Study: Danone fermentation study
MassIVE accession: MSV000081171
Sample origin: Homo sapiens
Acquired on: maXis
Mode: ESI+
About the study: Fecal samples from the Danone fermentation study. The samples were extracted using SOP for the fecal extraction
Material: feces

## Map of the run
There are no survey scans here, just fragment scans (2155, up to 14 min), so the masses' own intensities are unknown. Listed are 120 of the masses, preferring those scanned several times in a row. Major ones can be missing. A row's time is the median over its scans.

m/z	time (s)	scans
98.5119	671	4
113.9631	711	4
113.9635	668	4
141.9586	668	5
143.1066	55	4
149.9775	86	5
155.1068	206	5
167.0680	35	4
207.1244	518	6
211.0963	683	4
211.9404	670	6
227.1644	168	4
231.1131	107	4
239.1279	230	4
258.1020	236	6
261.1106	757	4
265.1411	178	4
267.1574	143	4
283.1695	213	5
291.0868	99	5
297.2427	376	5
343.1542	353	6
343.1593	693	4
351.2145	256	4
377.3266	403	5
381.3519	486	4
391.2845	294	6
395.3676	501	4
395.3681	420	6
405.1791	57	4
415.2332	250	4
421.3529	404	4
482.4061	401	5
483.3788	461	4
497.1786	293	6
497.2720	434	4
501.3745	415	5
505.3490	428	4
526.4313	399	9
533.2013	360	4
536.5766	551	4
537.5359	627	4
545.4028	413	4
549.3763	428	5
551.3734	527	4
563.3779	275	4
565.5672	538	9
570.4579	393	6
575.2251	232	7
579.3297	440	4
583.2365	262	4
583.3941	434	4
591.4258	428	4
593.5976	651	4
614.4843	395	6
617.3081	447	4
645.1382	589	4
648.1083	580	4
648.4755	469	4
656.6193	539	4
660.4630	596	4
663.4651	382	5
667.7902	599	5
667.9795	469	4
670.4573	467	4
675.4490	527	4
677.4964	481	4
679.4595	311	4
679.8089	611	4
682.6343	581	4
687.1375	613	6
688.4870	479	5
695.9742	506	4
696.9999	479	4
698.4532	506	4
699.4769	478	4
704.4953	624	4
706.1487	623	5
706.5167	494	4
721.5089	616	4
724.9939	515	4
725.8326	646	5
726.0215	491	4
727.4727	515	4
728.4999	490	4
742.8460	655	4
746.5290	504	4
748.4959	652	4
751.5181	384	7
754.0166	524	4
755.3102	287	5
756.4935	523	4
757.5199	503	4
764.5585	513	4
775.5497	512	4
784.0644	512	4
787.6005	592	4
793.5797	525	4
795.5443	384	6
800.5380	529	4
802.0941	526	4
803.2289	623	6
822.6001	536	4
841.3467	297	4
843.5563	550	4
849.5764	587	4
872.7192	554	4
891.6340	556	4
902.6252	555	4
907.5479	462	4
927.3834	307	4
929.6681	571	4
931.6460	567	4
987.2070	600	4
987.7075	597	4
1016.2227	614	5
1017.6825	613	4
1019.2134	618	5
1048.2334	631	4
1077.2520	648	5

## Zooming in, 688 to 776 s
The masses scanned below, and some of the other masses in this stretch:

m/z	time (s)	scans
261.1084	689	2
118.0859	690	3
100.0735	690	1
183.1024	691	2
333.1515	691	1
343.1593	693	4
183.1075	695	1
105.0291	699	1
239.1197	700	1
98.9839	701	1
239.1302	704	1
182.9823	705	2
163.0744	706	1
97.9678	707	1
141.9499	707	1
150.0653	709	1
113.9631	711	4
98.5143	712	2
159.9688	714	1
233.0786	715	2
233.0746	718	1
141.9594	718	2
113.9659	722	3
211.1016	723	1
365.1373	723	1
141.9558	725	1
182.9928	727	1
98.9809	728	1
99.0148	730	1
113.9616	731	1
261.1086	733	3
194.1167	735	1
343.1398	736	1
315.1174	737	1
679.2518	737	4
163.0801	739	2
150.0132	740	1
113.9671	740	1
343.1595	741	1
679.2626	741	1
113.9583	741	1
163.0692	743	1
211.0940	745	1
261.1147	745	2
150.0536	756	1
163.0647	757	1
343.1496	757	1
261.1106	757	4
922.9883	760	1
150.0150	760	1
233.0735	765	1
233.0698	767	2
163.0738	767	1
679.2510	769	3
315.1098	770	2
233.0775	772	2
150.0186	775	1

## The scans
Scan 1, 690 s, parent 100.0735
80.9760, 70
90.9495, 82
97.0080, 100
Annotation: Best ion formula, uncertain: C5H10NO+.

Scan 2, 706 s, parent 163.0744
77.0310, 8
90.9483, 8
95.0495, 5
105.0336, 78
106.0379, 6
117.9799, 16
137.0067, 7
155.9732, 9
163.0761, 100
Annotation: Likely formula C10H10O2 ([M+H]+, ion C10H11O2+). Confidence 0.74.
Peaks:
- 95.0495 C6H7O+
- 105.0336 C7H5O+
- 163.0761 C10H11O2+ precursor
Structure candidates for C10H10O2 [M+H]+, most likely first:
- Allyl benzoate, C=CCOC(=O)c1ccccc1: 0.08
- 1-(7-methoxycyclohepta-1,3,4,6-tetraen-1-yl)ethanone, COC1=CC=C=CC=C1C(C)=O: 0.08
- Benzoylacetone, CC(=O)CC(=O)c1ccccc1: 0.08
- 1-ethyl-3-phenyl-2,4-dioxabicyclo[1.1.0]butane, CCC12OC1(c1ccccc1)O2: 0.04
- [6-(2-methoxyethenyl)cyclohexa-2,4-dien-1-ylidene]methanone, COC=CC1C=CC=CC1=C=O: 0.04
- not listed: 0.68

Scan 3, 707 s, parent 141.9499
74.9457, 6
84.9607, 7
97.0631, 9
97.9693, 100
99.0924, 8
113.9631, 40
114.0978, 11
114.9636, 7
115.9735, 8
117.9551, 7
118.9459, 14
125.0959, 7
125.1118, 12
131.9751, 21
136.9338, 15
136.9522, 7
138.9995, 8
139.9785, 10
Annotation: Reads as inorganic or metal-containing ion. Confidence 0.80.

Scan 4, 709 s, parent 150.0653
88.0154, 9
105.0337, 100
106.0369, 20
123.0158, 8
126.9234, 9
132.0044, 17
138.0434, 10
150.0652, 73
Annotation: Best ion formula, uncertain: C7H8N3O+. This scan alone may not settle the call.

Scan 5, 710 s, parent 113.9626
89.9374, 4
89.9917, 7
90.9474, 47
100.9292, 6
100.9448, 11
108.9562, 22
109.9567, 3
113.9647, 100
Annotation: Reads as inorganic or metal-containing ion. Confidence 0.80.

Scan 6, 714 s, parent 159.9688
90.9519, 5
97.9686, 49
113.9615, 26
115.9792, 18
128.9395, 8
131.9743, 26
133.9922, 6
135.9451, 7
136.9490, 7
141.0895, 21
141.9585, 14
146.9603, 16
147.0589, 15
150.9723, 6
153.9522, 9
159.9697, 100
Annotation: Reads as inorganic or metal-containing ion. Confidence 0.80.

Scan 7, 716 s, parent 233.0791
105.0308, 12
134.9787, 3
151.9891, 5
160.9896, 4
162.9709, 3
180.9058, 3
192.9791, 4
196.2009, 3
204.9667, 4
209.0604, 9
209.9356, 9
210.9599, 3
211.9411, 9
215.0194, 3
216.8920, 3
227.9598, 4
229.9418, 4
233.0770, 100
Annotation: Best ion formula, uncertain: C11H14NaO4+. This scan alone may not settle the call.

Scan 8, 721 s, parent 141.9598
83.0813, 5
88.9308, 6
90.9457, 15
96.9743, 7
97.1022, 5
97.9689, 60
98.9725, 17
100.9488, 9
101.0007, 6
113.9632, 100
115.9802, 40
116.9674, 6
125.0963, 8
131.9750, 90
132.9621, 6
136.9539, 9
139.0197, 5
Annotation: Reads as inorganic or metal-containing ion. Confidence 0.80.

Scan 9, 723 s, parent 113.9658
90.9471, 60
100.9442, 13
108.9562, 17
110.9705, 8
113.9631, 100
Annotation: Reads as inorganic or metal-containing ion. This scan alone may not settle the call. Confidence 0.75.

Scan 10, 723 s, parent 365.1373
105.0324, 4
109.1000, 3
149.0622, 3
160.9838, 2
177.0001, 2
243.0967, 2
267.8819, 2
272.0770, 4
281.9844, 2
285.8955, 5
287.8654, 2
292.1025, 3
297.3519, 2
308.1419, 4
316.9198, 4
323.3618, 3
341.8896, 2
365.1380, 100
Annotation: Best ion formula, uncertain: C20H22NaO5+. Another ion of the same compound would help confirm this.

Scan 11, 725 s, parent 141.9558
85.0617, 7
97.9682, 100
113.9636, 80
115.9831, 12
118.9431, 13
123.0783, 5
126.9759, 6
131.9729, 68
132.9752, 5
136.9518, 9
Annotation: Reads as inorganic or metal-containing ion. Confidence 0.80.

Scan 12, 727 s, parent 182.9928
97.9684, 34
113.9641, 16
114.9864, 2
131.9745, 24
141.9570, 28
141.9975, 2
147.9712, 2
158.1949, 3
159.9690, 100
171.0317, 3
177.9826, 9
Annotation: Reads as inorganic or metal-containing ion. Confidence 0.80.

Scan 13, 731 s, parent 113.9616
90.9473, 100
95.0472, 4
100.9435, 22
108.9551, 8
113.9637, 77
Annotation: Reads as inorganic or metal-containing ion. This scan alone may not settle the call. Confidence 0.67.

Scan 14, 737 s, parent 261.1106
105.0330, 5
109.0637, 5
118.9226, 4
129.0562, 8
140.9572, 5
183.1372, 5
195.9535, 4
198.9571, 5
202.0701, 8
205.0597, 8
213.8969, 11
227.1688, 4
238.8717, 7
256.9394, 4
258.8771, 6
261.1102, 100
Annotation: Best ion formula, uncertain: C13H18NaO4+. Another ion of the same compound would help confirm this.

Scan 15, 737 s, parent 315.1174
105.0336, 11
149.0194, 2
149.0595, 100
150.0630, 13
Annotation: Ranked ion formulas (unconfirmed): C13H19N2O7+ 0.26.

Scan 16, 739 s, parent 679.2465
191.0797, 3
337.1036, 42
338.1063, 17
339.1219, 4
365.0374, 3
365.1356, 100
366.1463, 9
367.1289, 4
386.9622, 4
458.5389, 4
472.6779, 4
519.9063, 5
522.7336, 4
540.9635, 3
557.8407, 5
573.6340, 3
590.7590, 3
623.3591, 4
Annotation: Best ion formula, uncertain: C35H35N8O5S+. This scan alone may not settle the call. Confidence 0.71.
Structure candidates for C35H34N8O5S [M+H]+, most likely first:
- [C-]#[N+]C(=Cc1cc2c(s1)-c1ccc(N(C)CCOC(=O)NCc3ccc(COc4nc(N)nc5nc[nH]c45)cc3)cc1C2(C)C)C(=O)OC: 0.13
- COC(=O)C(C#N)=Cc1cc2c(s1)-c1ccc(N(C)CCOC(=O)NCc3ccc(COc4nc(N)nc5nc[nH]c45)cc3)cc1C2(C)C: 0.07
- not listed: 0.80

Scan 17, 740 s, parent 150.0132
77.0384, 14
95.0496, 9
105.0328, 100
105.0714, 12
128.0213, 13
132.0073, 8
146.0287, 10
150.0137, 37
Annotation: Fragments with one fitting formula: 77.0384 C6H5+.

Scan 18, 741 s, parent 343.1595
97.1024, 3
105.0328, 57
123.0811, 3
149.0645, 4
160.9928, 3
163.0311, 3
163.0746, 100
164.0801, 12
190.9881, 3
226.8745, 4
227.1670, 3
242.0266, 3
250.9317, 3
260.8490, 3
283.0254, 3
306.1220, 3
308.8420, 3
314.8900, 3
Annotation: Ranked ion formulas (unconfirmed): C13H27O10+ 0.28.

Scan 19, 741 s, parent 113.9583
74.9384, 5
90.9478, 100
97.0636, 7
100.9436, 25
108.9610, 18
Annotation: Reads as inorganic or metal-containing ion. This scan alone may not settle the call. Confidence 0.73.

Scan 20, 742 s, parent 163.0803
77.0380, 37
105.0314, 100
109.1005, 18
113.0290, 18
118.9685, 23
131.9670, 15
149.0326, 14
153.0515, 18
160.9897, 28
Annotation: No confident match or formula.

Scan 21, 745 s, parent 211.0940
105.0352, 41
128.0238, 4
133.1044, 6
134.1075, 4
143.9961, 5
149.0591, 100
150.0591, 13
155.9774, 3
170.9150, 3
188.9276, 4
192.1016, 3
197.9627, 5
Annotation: Best ion formula, uncertain: C9H16NaO4+. This scan alone may not settle the call.

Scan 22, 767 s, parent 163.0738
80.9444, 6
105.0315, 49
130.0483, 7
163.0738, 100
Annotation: Best ion formula, uncertain: C8H12NaO2+. This scan alone may not settle the call. Confidence 0.76.
Peaks:
- 105.0315 C5H6NaO+
- 163.0738 C8H12NaO2+ precursor

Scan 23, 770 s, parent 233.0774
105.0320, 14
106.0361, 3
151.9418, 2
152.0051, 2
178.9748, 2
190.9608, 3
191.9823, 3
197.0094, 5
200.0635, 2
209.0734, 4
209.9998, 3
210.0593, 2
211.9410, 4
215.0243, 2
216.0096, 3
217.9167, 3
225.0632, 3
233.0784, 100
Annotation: Best ion formula, uncertain: C11H14NaO4+. This scan alone may not settle the call.

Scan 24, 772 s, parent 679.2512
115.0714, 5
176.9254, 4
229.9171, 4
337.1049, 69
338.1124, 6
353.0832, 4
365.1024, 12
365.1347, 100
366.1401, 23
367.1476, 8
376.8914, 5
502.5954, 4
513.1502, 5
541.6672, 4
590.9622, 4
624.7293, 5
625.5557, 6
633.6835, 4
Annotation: Ranked ion formulas (unconfirmed): C38H40NaO10+ 0.12.

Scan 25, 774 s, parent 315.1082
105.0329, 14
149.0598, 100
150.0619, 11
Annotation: Ranked ion formulas (unconfirmed): C14H19O8+ 0.56. The first would be C14H18O8 as [M+H]+. If C14H19O8+: assigned product ions: 149.0598 C9H9O2+, 105.0329 C7H5O+.

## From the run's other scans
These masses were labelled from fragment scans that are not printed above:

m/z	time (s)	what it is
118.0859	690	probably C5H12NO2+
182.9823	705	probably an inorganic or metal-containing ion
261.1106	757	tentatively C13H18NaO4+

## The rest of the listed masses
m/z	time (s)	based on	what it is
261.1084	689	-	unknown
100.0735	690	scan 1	tentatively C5H10NO+
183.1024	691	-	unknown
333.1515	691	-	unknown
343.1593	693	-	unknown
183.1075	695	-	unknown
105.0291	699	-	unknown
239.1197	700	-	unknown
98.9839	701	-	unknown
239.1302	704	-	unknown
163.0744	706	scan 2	probably C10H10O2 [M+H]+
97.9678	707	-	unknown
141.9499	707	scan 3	probably an inorganic or metal-containing ion
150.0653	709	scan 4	tentatively C7H8N3O+
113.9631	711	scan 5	probably an inorganic or metal-containing ion
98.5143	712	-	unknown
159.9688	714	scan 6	probably an inorganic or metal-containing ion
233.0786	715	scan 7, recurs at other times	tentatively C11H14NaO4+ (perhaps background, or a peak's tail)
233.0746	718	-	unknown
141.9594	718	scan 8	probably an inorganic or metal-containing ion
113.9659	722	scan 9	probably an inorganic or metal-containing ion
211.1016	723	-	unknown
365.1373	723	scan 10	tentatively C20H22NaO5+
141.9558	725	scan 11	probably an inorganic or metal-containing ion
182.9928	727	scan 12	probably an inorganic or metal-containing ion
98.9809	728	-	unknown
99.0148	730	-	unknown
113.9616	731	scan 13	probably an inorganic or metal-containing ion
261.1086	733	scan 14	tentatively C13H18NaO4+
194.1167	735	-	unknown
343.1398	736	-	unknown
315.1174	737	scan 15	unknown
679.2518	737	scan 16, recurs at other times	tentatively C35H35N8O5S+ (perhaps background, or a peak's tail)
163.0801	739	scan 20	unknown
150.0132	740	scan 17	unknown
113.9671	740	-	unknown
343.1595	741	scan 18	unknown
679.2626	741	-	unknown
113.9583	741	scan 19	probably an inorganic or metal-containing ion
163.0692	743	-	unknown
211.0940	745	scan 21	tentatively C9H16NaO4+
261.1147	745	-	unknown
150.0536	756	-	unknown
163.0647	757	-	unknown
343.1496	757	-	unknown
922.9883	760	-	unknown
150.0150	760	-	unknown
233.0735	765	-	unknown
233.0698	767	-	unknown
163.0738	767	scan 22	tentatively C8H12NaO2+
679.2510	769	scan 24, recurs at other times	unknown (perhaps background, or a peak's tail)
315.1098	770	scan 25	unknown
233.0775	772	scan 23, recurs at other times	tentatively C11H14NaO4+ (perhaps background, or a peak's tail)
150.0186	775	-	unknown